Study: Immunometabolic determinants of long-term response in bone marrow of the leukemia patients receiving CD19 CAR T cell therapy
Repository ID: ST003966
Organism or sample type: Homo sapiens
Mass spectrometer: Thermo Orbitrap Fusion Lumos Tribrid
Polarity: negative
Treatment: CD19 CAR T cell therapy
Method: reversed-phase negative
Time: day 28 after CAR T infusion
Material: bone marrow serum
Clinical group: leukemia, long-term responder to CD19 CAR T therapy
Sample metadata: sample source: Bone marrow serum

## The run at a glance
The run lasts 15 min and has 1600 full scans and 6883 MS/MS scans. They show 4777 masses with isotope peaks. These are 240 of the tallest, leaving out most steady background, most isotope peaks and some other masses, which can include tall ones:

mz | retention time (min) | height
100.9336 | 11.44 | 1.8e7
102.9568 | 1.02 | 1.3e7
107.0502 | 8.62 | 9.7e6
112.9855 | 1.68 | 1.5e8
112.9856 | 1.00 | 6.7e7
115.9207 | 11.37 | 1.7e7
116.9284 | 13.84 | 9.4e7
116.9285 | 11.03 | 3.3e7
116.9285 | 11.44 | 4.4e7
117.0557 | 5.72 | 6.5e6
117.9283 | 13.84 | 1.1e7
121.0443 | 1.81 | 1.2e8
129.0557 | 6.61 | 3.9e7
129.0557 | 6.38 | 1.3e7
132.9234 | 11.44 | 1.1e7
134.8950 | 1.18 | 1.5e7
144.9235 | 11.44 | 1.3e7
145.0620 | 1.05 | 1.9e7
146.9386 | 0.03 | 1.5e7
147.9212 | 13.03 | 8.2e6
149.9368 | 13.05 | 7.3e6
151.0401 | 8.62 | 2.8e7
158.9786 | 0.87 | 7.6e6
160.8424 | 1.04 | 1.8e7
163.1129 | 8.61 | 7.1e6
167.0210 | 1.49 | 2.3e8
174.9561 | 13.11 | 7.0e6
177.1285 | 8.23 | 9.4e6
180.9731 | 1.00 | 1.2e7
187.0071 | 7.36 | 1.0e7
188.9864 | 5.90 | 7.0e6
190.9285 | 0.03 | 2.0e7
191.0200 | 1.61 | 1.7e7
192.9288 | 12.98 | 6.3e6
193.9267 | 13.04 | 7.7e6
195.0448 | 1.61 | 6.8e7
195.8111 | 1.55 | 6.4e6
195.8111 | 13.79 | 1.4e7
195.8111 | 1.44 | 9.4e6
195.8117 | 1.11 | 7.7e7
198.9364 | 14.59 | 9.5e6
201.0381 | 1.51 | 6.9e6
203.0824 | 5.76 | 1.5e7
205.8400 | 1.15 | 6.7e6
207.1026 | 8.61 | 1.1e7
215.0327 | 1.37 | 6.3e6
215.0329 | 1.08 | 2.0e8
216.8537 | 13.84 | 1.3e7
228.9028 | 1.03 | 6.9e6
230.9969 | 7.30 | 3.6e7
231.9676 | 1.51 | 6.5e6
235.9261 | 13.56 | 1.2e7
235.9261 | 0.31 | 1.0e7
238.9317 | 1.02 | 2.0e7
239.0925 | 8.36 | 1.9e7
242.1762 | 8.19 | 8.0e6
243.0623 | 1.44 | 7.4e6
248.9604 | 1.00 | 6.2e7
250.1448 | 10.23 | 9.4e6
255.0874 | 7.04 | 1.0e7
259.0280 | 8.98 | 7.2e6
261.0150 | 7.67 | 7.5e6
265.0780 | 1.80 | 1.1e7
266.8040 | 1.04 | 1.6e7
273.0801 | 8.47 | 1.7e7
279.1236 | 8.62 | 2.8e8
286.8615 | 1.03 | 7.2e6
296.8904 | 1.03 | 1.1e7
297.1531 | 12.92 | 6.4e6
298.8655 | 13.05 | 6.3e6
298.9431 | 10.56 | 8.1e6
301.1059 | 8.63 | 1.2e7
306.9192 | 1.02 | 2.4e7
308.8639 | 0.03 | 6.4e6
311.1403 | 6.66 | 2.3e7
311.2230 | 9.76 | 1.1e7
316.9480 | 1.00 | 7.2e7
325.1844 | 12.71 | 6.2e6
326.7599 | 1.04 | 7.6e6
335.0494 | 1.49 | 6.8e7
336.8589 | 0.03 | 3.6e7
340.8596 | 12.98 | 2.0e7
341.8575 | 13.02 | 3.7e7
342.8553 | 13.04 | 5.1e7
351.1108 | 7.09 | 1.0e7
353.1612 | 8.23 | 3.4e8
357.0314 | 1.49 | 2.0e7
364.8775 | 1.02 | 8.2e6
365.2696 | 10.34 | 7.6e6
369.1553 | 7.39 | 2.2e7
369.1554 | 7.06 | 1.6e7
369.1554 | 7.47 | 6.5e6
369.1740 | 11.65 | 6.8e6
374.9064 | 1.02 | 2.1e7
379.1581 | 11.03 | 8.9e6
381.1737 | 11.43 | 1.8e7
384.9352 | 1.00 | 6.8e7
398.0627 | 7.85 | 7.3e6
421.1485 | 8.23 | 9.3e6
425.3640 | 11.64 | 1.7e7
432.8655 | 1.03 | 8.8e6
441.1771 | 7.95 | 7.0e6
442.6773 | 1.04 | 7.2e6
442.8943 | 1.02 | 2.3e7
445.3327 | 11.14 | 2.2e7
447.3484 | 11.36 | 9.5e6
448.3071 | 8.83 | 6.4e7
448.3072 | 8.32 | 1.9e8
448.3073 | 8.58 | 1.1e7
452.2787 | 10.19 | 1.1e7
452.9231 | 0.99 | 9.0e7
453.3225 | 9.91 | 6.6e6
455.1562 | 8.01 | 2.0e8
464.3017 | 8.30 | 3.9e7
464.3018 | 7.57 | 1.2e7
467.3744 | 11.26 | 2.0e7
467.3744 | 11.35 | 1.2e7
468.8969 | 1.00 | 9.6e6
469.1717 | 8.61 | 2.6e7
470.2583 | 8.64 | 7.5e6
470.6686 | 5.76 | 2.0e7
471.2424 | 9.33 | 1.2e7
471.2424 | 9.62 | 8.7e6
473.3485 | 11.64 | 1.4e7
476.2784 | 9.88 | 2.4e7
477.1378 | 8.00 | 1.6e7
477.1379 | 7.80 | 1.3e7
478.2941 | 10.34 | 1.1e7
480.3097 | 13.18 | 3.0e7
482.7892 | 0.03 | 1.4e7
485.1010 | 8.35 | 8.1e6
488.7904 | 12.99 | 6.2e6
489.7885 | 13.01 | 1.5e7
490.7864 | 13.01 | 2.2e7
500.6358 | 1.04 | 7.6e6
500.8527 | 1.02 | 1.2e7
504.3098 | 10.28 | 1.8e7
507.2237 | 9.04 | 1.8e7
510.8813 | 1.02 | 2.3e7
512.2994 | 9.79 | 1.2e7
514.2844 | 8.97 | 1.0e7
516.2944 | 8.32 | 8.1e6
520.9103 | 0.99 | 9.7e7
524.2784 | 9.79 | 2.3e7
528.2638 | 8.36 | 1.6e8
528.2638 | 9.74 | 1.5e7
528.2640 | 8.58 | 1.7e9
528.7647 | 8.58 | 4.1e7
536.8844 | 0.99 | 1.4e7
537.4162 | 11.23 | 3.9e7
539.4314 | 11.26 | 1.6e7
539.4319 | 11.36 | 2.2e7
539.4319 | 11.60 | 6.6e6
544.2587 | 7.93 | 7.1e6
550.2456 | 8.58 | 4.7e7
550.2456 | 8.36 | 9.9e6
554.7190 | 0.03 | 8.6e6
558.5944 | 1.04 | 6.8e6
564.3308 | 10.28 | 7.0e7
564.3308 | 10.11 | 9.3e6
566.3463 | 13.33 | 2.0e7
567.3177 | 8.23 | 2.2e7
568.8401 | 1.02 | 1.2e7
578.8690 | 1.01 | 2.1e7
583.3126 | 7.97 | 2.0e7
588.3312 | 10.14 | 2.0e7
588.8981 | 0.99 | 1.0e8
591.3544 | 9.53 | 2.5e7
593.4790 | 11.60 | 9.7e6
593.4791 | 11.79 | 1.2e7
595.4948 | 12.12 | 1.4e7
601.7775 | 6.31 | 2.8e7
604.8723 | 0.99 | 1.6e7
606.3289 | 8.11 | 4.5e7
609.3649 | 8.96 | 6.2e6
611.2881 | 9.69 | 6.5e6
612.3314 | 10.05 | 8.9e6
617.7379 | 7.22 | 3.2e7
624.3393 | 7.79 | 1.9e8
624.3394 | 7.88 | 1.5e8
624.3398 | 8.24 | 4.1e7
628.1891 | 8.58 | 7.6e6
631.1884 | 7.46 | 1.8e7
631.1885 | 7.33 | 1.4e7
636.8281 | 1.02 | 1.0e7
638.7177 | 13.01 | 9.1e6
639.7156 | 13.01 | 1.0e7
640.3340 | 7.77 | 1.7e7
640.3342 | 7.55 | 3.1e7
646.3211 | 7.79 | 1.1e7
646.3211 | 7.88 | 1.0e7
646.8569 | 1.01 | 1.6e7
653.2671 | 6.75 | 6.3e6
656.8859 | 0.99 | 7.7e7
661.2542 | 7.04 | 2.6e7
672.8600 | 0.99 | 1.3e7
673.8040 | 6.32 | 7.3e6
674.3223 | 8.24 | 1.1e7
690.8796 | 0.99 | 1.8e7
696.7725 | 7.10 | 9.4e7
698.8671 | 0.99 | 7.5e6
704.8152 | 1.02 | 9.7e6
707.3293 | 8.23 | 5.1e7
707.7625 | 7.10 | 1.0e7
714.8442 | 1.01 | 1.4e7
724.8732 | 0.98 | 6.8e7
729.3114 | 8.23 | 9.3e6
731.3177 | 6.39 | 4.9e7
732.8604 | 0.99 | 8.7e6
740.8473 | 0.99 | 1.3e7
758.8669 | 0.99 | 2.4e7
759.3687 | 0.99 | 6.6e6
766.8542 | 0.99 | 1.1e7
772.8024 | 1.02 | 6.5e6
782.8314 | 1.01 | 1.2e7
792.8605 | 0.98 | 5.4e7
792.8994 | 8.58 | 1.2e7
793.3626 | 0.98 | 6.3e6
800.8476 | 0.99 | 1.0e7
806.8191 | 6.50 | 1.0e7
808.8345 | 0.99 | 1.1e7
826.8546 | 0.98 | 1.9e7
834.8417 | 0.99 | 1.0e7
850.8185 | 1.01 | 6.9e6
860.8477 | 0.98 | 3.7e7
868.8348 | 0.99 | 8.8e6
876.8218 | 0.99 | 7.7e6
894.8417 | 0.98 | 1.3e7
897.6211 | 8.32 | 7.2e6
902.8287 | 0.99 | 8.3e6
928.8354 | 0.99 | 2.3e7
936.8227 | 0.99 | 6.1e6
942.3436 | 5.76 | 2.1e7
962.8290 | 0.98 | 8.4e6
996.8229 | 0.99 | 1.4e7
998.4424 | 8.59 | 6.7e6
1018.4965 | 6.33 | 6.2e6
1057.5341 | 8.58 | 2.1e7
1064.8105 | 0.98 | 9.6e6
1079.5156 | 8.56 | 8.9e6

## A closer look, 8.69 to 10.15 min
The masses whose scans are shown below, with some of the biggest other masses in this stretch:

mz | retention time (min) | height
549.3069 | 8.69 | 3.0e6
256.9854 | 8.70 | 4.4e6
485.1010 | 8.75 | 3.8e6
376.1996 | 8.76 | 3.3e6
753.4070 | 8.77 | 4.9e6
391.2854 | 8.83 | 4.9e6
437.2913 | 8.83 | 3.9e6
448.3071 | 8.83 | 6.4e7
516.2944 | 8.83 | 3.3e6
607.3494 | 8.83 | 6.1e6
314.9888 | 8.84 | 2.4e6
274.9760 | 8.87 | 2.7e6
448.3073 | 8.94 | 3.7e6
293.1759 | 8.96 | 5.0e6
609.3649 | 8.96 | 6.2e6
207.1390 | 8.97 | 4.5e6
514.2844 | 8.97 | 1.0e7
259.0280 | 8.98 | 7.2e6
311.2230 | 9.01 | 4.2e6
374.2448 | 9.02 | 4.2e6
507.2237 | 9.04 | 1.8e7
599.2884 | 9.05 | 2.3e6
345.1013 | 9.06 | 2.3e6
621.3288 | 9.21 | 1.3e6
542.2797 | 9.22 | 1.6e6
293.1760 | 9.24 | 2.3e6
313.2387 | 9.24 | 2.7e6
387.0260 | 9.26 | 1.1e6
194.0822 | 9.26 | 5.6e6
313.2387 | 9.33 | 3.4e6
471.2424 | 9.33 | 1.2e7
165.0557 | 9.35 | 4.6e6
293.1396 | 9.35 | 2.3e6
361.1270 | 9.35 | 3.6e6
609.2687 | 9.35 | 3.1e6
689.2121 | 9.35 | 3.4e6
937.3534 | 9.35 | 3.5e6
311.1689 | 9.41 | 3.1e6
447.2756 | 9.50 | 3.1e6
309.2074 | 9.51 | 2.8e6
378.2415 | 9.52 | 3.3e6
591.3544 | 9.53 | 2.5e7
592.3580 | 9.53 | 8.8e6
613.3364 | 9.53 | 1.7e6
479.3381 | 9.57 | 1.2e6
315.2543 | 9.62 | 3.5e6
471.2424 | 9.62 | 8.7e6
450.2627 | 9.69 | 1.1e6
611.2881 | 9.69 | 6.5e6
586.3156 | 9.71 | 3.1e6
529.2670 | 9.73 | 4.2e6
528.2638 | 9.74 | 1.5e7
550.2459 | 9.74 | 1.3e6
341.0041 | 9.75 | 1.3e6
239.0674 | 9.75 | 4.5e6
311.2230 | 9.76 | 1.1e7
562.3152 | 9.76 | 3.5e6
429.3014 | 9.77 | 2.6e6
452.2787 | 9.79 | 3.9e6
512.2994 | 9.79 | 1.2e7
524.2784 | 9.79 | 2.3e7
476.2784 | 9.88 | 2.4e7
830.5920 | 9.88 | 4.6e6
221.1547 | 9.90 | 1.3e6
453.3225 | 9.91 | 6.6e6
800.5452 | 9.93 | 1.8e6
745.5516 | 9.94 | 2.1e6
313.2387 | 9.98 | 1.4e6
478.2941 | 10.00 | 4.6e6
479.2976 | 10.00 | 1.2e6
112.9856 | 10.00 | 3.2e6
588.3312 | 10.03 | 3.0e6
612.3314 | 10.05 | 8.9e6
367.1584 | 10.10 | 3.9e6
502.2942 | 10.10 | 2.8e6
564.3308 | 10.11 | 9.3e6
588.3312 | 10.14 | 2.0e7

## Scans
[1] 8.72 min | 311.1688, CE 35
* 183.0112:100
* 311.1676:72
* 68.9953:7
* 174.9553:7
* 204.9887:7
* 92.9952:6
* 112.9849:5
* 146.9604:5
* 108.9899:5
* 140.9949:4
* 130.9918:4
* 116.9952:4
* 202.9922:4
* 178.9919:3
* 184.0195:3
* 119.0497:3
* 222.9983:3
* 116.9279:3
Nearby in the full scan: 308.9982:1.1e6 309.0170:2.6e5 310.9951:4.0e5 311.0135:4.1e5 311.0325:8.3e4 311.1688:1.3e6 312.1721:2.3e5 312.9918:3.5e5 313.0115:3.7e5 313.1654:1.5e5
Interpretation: Likely formula C17H28O3S ([M-H]-, ion C17H27O3S-). (p = 0.90). Likely class: Benzene and substituted derivatives.
Ranked candidates for C17H28O3S [M-H]-:
4-undecylbenzenesulfonic acid, CCCCCCCCCCCc1ccc(S(=O)(=O)O)cc1, p=0.20
other, p=0.80
Assigned peaks:
311.1676 = precursor
183.0112 = C8H7O3S-

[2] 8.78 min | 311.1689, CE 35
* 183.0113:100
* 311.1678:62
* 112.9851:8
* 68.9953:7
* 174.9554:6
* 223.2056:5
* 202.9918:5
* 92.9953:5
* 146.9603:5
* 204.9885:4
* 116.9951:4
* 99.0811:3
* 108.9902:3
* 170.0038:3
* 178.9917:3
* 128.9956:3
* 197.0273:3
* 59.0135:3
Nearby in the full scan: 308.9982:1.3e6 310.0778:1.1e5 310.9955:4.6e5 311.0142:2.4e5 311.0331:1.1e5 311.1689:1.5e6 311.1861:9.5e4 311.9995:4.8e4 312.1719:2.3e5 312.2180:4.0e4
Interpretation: Likely formula C17H28O3S ([M-H]-, ion C17H27O3S-). (p = 0.81). Likely class: Benzene and substituted derivatives.
Ranked candidates for C17H28O3S [M-H]-:
4-undecylbenzenesulfonic acid, CCCCCCCCCCCc1ccc(S(=O)(=O)O)cc1, p=0.15
other, p=0.85
Assigned peaks:
311.1678 = precursor
223.2056 = C15H27O- (loss of C2O2S)
183.0113 = C8H7O3S-

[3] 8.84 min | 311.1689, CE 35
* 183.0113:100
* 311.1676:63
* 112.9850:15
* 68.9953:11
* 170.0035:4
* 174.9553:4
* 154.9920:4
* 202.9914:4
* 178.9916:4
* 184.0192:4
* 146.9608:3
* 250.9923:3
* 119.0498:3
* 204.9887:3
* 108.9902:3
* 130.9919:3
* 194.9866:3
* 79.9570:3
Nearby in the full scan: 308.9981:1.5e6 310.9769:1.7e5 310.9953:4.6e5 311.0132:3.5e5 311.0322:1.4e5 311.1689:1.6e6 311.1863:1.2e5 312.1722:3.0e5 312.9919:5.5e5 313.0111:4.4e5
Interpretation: Likely formula C17H28O3S ([M-H]-, ion C17H27O3S-). This scan alone may not settle the call. (p = 0.87).
Ranked candidates for C17H28O3S [M-H]-:
4-undecylbenzenesulfonic acid, CCCCCCCCCCCc1ccc(S(=O)(=O)O)cc1, p=0.13
other, p=0.87
Assigned peaks:
311.1676 = precursor
183.0113 = C8H7O3S-

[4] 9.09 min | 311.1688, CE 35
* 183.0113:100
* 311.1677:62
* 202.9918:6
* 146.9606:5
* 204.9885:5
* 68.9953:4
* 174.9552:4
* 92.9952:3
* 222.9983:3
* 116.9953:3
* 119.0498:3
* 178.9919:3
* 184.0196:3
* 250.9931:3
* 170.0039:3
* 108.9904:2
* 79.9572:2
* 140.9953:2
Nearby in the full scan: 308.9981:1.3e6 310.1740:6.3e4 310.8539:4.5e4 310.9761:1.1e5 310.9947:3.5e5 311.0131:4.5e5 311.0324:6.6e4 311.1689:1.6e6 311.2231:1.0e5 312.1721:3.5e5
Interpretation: Likely formula C17H28O3S ([M-H]-, ion C17H27O3S-). This scan alone may not settle the call. (p = 0.78).
Ranked candidates for C17H28O3S [M-H]-:
4-undecylbenzenesulfonic acid, CCCCCCCCCCCc1ccc(S(=O)(=O)O)cc1, p=0.15
4-undecan-3-ylbenzenesulfonic acid, CCCCCCCCC(CC)c1ccc(S(=O)(=O)O)cc1, p=0.03
other, p=0.82
Assigned peaks:
311.1677 = precursor
183.0113 = C8H7O3S-

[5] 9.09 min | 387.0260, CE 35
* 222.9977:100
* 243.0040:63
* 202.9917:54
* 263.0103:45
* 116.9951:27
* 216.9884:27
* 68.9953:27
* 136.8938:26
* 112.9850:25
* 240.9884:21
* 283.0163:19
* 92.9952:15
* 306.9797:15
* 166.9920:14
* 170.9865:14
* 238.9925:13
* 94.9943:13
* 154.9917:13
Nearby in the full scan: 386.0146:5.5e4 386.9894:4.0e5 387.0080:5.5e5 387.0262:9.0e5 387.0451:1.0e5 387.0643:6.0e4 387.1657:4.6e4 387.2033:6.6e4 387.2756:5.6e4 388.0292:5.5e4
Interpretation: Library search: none. No confident formula. The spectrum may be mixed.

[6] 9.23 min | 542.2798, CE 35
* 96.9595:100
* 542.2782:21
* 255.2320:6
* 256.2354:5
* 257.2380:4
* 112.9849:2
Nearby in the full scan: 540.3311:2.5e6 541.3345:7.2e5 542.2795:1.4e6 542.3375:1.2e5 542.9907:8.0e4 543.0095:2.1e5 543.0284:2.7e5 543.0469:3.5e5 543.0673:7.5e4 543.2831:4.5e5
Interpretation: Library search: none. Tentative formulas, best first: C27H44NO8S- 0.48.

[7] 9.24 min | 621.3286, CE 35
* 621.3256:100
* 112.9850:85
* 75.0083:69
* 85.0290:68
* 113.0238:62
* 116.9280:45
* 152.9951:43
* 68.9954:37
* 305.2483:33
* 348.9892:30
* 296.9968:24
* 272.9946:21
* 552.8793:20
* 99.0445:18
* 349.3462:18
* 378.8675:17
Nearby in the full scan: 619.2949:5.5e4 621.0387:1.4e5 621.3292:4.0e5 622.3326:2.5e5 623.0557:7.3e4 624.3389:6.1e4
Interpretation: Tentative composition C33H49O11-. This scan alone may not settle the call.

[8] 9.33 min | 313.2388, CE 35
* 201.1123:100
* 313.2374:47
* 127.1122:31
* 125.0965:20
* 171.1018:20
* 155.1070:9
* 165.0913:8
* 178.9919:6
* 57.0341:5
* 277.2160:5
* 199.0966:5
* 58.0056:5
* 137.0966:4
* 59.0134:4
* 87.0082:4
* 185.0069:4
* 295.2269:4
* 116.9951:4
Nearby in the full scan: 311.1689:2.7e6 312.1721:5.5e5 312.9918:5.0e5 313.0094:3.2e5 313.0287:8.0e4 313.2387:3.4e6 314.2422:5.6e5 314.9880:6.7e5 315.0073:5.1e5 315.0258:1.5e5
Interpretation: Tentative: FA 18:1;O2 (C18H34O4, [M-H]-). Class: fatty acid.
Assigned peaks:
313.2374 = precursor
295.2269 = C18H31O3- (loss of H2O)
277.2160 = C18H29O2- (loss of 2 H2O)
201.1123 = C10H17O4-
199.0966 = C10H15O4-
171.1018 = C9H15O3-
165.0913 = C10H13O2-
155.1070 = C9H15O2-
127.1122 = C8H15O-
125.0965 = C8H13O-

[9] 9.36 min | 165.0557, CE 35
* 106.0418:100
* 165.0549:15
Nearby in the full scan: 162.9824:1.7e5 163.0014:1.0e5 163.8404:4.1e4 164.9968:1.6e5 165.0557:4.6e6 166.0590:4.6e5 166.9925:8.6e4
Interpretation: Composition C9H9O3-; not identified further. (p = 1.00).
Assigned peaks:
165.0549 = precursor
106.0418 = C7H6O-•

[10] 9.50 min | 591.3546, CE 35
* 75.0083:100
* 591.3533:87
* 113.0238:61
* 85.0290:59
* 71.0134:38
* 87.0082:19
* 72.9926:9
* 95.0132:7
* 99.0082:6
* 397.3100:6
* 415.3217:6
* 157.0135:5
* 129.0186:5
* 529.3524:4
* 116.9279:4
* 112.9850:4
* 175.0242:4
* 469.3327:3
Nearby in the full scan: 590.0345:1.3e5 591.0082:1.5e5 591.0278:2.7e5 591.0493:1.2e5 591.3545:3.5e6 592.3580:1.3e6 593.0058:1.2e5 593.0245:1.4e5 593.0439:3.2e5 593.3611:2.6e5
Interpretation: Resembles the [M-H]- spectrum of Olean-12-en-28-oic acid, 3-(beta-D-glucopyranuronosyloxy)-23-hydroxy-, (3beta,5xi,9xi,18xi)- (CC1(C)CCC2(C(=O)O)CCC3(C)C(=CCC4C5(C)CCC(OC6OC(C(=O)O)C(O)C(O)C6O)C(C)(CO)C5CCC43C)C2C1, m/z 647.3801); the precursor differs by -C3H4O. 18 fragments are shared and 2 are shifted. Formula C33H52O9, [M-H]-. Treat the relationship as a lead only.
Assigned peaks:
591.3533 = precursor
397.3100 = C27H41O2-
175.0242 = C6H7O6-
157.0135 = C6H5O5-
129.0186 = C5H5O4-
113.0238 = C5H5O3-
99.0082 = C4H3O3-
95.0132 = C5H3O2-
87.0082 = C3H3O3-
85.0290 = C4H5O2-
75.0083 = C2H3O3-
72.9926 = C2HO3-
71.0134 = C3H3O2-

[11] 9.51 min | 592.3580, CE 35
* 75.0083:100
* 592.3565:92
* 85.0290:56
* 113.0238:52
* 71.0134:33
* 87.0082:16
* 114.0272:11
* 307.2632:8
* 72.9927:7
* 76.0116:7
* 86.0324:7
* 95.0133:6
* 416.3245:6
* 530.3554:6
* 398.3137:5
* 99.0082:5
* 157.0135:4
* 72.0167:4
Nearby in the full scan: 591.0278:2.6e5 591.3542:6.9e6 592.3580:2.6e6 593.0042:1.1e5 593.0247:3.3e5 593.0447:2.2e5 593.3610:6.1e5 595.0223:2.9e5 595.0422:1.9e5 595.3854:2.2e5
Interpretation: Likely formula C33H52O9 ([M-H]-, ion C33H51O9-). The selected precursor is its M+1 isotope peak. (p = 0.88)

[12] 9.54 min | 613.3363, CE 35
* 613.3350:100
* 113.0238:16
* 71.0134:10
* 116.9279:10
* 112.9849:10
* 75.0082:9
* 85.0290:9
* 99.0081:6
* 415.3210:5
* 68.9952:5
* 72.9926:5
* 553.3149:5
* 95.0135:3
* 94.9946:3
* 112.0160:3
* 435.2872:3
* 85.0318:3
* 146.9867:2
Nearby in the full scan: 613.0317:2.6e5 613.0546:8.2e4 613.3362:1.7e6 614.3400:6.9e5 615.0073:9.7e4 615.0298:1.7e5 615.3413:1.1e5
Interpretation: Comes out with scan 10, and together they fit one molecule, C33H52O9, as [M-H]- there and [M+Na-2H]- here. So this ion is probably C33H50NaO9-.
Assigned peaks:
613.3350 = precursor
553.3149 = C33H45O7-
435.2872 = C29H39O3-
113.0238 = C5H5O3-
112.9849 = C2H2NaO4-
112.0160 = C5H4O3-•
99.0081 = C4H3O3-
95.0135 = C5H3O2-
85.0290 = C4H5O2-
75.0082 = C2H3O3-
72.9926 = C2HO3-
71.0134 = C3H3O2-
68.9952 = CH2NaO2-

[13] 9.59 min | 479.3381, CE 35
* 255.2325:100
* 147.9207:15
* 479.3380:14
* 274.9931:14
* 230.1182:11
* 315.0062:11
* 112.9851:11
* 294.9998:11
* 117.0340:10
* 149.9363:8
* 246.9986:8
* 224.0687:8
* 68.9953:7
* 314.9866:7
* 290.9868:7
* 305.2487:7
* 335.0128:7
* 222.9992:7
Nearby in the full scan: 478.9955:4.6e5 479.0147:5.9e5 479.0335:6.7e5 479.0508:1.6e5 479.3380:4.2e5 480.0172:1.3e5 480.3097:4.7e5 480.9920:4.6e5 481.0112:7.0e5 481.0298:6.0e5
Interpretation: Tentative composition C28H47O6-. (p = 0.61) The spectrum may be mixed.
Assigned peaks:
479.3380 = precursor
255.2325 = C16H31O2-
117.0340 = C8H5O-

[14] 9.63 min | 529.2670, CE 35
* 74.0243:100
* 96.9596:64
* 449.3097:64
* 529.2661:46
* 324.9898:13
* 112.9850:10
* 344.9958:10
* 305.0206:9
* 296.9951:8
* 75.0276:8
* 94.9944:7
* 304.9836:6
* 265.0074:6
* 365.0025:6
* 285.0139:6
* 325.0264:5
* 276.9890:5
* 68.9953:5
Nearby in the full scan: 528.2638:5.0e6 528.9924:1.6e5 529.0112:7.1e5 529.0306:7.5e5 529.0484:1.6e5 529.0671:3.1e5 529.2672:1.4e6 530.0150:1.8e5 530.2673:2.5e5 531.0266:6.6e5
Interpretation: Likely formula C26H43NO8S ([M-H]-, ion C26H42NO8S-). (p = 0.92) Likely class: Steroids and steroid derivatives. The selected precursor is its M+1 isotope peak. The spectrum may be mixed.

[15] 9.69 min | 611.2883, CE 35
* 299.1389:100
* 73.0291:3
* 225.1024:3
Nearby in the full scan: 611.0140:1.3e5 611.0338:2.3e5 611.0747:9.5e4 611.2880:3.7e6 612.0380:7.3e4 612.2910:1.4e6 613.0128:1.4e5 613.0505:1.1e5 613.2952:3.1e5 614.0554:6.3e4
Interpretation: Likely formula C35H40N4O6 ([M-H]-, ion C35H39N4O6-). (p = 0.73). Likely class: Tetrapyrroles and derivatives.
Ranked candidates for C35H40N4O6 [M-H]-:
C=CC1=C(C)C(=Cc2[nH]c(Cc3[nH]c(C=C4NC(=O)C(C)=C4C=C)c(C)c3CCC(=O)OC)c(CCC(=O)OC)c2C)NC1=O, p=0.21
C=CC1=C(C)C(=O)NC1=Cc1[nH]c(Cc2[nH]c(C=C3NC(=O)C(C)=C3C=C)c(C)c2CCC(=O)OC)c(CCC(=O)OC)c1C, p=0.12
C=CC1=C(C)C(=Cc2[nH]c(Cc3[nH]c(C=C4NC(=O)C(C=C)=C4C)c(C)c3CCC(=O)OC)c(CCC(=O)OC)c2C)NC1=O, p=0.05
other, p=0.62
Assigned peaks:
299.1389 = C17H19N2O3-

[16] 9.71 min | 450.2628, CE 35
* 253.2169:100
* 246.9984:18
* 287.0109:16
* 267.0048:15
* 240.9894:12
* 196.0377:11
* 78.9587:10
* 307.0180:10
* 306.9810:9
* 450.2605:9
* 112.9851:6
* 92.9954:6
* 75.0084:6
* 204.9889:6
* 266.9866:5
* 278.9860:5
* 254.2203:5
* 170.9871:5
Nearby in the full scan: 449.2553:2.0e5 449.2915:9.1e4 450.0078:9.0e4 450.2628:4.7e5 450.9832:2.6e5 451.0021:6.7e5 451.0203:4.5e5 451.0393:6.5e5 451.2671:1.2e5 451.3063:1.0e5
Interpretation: Likely the lipid LPE 16:1 (C21H42NO7P, [M-H]-). (p = 0.75) The spectrum may be mixed.
Assigned peaks:
450.2605 = precursor
253.2169 = C16H29O2-
204.9889 = C6H6O6P-
196.0377 = C5H11NO5P-
78.9587 = O3P-
75.0084 = C2H3O3-

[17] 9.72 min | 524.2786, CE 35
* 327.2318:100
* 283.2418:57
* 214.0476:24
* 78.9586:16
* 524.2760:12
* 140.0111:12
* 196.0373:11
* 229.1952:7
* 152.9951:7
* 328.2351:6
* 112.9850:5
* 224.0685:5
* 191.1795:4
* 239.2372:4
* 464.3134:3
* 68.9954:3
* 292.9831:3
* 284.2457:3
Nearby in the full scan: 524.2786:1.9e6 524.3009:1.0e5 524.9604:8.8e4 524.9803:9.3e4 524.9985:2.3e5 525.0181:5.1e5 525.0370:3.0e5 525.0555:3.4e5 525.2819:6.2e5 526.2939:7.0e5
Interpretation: lysophosphatidylethanolamine; LPE 22:6; C27H44NO7P; [M-H]-.
Assigned peaks:
524.2760 = precursor
327.2318 = C22H31O2-
283.2418 = C21H31-
229.1952 = C17H25-
224.0685 = C7H15NO5P-
214.0476 = C5H13NO6P-
196.0373 = C5H11NO5P-
152.9951 = C3H6O5P-
140.0111 = C2H7NO4P-
78.9586 = O3P-

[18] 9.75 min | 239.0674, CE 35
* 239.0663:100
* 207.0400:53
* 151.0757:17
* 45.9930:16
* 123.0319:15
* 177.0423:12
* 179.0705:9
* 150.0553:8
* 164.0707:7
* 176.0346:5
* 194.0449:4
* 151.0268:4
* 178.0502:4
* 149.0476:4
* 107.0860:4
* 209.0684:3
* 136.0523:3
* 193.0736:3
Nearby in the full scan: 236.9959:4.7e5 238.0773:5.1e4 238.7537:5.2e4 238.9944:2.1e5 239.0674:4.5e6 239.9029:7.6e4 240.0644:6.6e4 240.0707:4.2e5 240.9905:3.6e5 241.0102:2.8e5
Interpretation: Composition C10H11N2O5-; not identified further. (p = 1.00). Likely class: Phenols.
Assigned peaks:
239.0663 = precursor
207.0400 = C9H7N2O4- (loss of CH4O)
194.0449 = C9H8NO4- (loss of CH3NO)
178.0502 = C9H8NO3- (loss of CH3NO2)
177.0423 = C9H7NO3-•
176.0346 = C9H6NO3- (loss of CH5NO2)
164.0707 = C9H10NO2- (loss of CHNO3)
151.0757 = C9H11O2- (loss of CN2O3)
150.0553 = C8H8NO2- (loss of C2H3NO3)
123.0319 = C6H5NO2-•
107.0860 = C8H11-

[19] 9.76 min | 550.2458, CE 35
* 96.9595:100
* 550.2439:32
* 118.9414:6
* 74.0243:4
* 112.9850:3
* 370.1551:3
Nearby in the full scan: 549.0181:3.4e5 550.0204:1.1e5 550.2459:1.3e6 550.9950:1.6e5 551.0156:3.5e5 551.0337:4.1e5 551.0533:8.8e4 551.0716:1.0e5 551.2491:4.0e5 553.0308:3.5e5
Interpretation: Likely formula C26H43NO8S ([M+Na-2H]-, ion C26H41NNaO8S-). (p = 0.92). Likely class: Steroids and steroid derivatives. This ion alone may not settle the call.
Assigned peaks:
550.2439 = precursor
96.9595 = HO4S-

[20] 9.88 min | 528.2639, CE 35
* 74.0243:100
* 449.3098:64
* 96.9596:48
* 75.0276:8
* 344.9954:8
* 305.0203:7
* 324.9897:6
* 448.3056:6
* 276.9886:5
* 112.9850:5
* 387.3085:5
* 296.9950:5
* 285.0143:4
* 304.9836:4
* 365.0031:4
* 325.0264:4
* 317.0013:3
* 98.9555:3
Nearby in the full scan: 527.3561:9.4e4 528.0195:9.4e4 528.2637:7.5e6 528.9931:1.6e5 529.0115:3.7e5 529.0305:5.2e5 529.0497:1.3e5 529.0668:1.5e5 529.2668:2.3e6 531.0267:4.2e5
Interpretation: Appears at about the same time as scan 19, and together they fit one molecule, C26H43NO8S, as [M+Na-2H]- there and [M-H]- here. That would make the ion C26H42NO8S-.
Ranked candidates for C26H43NO8S [M-H]-:
CC(CCC(=O)NCC(=O)O)C1CCC2C3C(O)CC4CC(OS(=O)(=O)O)CCC4(C)C3CCC12C, p=0.12
glycochenodeoxycholic acid 7-sulfate, CC(CCC(=O)NCC(=O)O)C1CCC2C3C(OS(=O)(=O)O)CC4CC(O)CCC4(C)C3CCC12C, p=0.12
other, p=0.76
Assigned peaks:
448.3056 = C26H42NO5- (loss of SO3)
96.9596 = HO4S-
74.0243 = C2H4NO2-

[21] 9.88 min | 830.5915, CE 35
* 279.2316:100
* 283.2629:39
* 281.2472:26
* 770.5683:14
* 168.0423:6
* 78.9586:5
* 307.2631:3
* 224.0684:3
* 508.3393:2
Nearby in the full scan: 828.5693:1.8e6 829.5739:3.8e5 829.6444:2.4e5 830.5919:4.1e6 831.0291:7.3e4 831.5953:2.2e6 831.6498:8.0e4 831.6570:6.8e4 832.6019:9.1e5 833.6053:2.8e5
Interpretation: PC 36:2, C44H84NO8P, [M+HCOO]-; phosphatidylcholine by its class-specific fragments. Only the total of carbons and double bonds is known.
Assigned peaks:
770.5683 = C43H81NO8P- (loss of C2H4O2)
283.2629 = C18H35O2-
281.2472 = C18H33O2-
279.2316 = C18H31O2-
168.0423 = C4H11NO4P-
78.9586 = O3P-

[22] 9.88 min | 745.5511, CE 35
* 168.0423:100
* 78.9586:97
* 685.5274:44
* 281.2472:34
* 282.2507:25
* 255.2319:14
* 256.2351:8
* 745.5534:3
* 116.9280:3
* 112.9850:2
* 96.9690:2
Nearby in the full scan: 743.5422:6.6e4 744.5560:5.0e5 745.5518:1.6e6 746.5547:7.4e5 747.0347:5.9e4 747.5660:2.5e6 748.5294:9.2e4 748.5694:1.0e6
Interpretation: Lipid: SM 34:2;O2 (C39H77N2O6P, [M+HCOO]-). Only the total of carbons and double bonds is known.
Assigned peaks:
745.5534 = precursor
685.5274 = C38H74N2O6P- (loss of C2H4O2)
281.2472 = C18H33O2-
255.2319 = C16H31O2-
168.0423 = C4H11NO4P-
78.9586 = O3P-

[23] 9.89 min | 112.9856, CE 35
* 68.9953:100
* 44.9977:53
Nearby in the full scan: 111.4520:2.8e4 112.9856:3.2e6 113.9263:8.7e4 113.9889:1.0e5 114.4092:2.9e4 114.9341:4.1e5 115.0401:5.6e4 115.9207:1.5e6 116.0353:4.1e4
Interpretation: Composition C2F3O2-; not identified further. (p = 0.98). Likely class: Carboxylic acids and derivatives. Possibly formed in the source.
Assigned peaks:
68.9953 = CF3- (loss of CO2)

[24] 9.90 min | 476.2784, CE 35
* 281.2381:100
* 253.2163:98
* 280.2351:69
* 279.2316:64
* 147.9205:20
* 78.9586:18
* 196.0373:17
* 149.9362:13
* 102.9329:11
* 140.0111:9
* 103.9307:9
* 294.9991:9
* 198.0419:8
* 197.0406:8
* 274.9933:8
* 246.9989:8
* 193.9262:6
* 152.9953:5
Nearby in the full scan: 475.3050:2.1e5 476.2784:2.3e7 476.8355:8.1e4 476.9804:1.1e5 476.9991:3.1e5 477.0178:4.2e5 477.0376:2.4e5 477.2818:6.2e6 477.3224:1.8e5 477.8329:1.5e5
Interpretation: Lipid: LPE 18:2 (C23H44NO7P, [M-H]-).
Assigned peaks:
279.2316 = C18H31O2-
253.2163 = C16H29O2-
196.0373 = C5H11NO5P-
152.9953 = C3H6O5P-
140.0111 = C2H7NO4P-
78.9586 = O3P-

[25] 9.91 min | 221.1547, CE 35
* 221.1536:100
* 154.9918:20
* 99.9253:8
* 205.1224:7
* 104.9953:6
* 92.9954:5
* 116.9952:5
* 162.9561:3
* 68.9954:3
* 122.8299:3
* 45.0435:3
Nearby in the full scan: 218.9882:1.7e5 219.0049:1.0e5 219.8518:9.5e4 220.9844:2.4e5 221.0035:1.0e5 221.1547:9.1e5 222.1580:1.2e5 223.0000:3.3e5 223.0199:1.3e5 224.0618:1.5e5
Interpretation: Likely formula C14H22O2 ([M-H]-, ion C14H21O2-).

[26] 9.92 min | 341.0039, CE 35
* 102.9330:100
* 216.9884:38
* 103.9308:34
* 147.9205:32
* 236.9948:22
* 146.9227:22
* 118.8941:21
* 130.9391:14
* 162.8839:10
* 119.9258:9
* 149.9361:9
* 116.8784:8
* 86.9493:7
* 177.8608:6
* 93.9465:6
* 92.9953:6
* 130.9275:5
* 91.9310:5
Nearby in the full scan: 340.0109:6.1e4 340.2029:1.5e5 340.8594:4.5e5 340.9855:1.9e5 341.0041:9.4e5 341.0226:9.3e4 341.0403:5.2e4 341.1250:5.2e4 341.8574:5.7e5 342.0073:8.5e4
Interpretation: Probably not a sample metabolite as such: nickel adduct ion, NiC10H11N4O6-. (p = 0.56)

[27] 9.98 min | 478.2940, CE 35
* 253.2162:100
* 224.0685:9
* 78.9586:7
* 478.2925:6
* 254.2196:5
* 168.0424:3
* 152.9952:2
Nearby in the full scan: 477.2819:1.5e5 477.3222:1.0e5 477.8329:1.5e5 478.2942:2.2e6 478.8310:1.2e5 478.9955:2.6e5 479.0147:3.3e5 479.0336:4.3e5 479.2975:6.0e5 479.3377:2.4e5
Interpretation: Likely formula C23H46NO7P ([M-H]-, ion C23H45NO7P-). (p = 0.99). Likely class: Glycerophospholipids.
Ranked candidates for C23H46NO7P [M-H]-:
CCCCCCC=CCCCCCCCC(=O)OCC(O)COP(=O)(O)OCCN(C)C (in silico), p=0.15
other, p=0.85
Assigned peaks:
478.2925 = precursor
253.2162 = C16H29O2-
224.0685 = C7H15NO5P-
78.9586 = O3P-

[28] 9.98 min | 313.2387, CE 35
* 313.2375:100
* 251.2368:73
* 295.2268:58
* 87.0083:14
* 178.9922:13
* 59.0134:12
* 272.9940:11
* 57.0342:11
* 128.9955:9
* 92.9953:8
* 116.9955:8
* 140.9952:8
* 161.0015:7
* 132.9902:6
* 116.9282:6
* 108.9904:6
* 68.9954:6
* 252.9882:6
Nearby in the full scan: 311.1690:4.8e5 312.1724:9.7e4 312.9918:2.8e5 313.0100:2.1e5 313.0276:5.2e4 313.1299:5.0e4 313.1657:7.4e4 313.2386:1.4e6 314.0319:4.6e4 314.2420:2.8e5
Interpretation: A weak lead: FA 18:1;O2, C18H34O4, [M-H]-. (p = 0.59).
Assigned peaks:
313.2375 = precursor
295.2268 = C18H31O3- (loss of H2O)
251.2368 = C17H31O- (loss of CH2O3)
87.0083 = C3H3O3-
59.0134 = C2H3O2-
57.0342 = C3H5O-

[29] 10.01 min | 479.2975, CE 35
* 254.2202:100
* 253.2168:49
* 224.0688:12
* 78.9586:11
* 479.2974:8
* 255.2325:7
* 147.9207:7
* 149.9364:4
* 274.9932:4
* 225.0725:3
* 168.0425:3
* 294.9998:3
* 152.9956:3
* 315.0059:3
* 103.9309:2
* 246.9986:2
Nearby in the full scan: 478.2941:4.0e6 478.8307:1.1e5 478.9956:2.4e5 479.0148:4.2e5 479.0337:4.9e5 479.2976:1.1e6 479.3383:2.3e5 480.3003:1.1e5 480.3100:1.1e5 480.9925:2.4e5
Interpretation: Tentative composition C23H45NO7P-. The selected precursor is its M+1 isotope peak. The spectrum may be mixed.

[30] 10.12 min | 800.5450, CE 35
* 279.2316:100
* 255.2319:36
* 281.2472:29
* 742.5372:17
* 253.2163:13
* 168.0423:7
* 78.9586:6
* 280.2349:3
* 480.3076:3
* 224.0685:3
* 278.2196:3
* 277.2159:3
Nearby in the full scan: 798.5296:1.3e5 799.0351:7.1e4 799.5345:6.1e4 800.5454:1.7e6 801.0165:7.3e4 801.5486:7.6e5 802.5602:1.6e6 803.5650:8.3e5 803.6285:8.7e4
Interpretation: Likely formula C42H78NO8P ([M+HCOO]-, ion C43H79NO10P-). (p = 0.93). Likely class: Glycerophospholipids.
Assigned peaks:
742.5372 = C41H77NO8P- (loss of C2H2O2)
281.2472 = C18H33O2-
279.2316 = C18H31O2-
255.2319 = C16H31O2-
253.2163 = C16H29O2-
168.0423 = C4H11NO4P-
78.9586 = O3P-

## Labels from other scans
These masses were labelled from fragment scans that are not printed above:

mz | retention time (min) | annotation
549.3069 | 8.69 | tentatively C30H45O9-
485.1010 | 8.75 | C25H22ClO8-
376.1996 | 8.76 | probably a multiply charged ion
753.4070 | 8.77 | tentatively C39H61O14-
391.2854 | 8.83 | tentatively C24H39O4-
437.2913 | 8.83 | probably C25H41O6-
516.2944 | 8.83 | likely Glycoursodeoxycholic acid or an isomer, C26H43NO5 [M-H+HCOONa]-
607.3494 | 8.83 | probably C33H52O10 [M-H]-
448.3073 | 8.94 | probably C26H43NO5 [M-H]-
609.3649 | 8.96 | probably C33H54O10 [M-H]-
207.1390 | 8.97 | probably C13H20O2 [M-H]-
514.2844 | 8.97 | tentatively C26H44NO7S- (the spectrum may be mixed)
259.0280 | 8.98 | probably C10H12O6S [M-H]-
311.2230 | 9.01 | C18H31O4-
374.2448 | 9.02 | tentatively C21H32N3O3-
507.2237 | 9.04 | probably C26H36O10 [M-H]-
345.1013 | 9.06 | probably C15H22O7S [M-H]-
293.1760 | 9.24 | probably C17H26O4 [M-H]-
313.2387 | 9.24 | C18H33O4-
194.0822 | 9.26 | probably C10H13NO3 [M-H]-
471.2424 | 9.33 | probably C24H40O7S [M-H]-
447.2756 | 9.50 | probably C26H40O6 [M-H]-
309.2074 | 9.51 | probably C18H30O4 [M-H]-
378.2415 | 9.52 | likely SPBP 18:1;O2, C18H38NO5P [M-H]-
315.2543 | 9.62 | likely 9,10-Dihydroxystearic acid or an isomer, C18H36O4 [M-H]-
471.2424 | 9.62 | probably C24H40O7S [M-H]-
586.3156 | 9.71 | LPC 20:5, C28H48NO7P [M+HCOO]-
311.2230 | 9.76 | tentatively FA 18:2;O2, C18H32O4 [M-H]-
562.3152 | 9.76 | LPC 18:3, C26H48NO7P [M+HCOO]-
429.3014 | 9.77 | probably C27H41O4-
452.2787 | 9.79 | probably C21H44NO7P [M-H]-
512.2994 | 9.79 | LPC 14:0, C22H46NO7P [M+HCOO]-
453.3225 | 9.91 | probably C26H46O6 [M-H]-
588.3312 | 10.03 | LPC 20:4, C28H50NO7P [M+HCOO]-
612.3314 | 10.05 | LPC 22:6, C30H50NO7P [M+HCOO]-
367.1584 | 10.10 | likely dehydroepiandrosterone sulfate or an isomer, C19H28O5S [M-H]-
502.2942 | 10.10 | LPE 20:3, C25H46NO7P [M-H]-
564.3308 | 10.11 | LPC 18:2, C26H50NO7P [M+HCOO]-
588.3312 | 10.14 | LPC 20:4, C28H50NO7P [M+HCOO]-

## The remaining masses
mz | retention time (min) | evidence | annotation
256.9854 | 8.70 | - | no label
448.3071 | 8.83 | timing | probably [M-H]- of the molecule that gives 516.2944 (likely Glycoursodeoxycholic acid or an isomer)
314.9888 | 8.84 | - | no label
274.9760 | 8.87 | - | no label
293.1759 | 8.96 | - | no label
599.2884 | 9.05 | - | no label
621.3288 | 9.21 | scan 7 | tentatively C33H49O11-
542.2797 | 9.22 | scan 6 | no label
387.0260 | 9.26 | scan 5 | no label
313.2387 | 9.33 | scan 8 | tentatively FA 18:1;O2 or an isomer, C18H34O4 [M-H]-
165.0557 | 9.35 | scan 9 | C9H9O3-
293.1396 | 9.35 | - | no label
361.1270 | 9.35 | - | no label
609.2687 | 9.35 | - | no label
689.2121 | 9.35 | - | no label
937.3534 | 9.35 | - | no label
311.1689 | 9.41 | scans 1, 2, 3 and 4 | probably C17H28O3S [M-H]-
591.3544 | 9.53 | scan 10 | probably C33H52O9 [M-H]-
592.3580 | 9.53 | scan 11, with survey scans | probably an isotope peak of 591.3544
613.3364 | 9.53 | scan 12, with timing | probably [M+Na-2H]- of the molecule that gives 591.3544 (C33H52O9)
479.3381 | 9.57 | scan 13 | tentatively C28H47O6- (the spectrum may be mixed)
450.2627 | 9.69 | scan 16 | likely LPE 16:1, C21H42NO7P [M-H]- (the spectrum may be mixed)
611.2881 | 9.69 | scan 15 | probably C35H40N4O6 [M-H]-
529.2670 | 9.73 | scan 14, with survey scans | probably an isotope peak of 528.2638
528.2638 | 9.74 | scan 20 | probably C26H43NO8S [M-H]-
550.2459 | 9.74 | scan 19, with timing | probably [M+Na-2H]- of the molecule that gives 528.2638 (C26H43NO8S)
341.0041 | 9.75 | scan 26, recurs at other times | probably a nickel adduct ion (perhaps background, or a peak's tail)
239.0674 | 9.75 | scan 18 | C10H11N2O5-
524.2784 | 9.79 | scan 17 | LPE 22:6, C27H44NO7P [M-H]-
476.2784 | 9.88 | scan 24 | LPE 18:2, C23H44NO7P [M-H]-
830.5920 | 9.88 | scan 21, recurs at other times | PC 36:2, C44H84NO8P [M+HCOO]- (perhaps background, or a peak's tail)
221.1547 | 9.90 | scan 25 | probably C14H22O2 [M-H]-
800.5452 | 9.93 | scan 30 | probably C42H78NO8P [M+HCOO]-
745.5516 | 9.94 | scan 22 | SM 34:2;O2, C39H77N2O6P [M+HCOO]-
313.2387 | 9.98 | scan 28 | tentatively FA 18:1;O2, C18H34O4 [M-H]-
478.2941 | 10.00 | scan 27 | probably C23H46NO7P [M-H]-
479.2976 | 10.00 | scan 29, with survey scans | probably an isotope peak of 478.2941
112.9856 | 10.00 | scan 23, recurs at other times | C2F3O2- (perhaps background, or a peak's tail)

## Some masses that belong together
- At 8.83 min, 2 masses probably come from one molecule, likely Glycoursodeoxycholic acid or an isomer (C26H43NO5): 516.2944 [M-H+HCOONa]- and 448.3071 [M-H]-.
- At 9.53 min, 2 masses probably come from one molecule, C33H52O9: 591.3544 [M-H]- and 613.3364 [M+Na-2H]-.
- At 9.74 min, 2 masses probably come from one molecule, C26H43NO8S: 528.2638 [M-H]- and 550.2459 [M+Na-2H]-.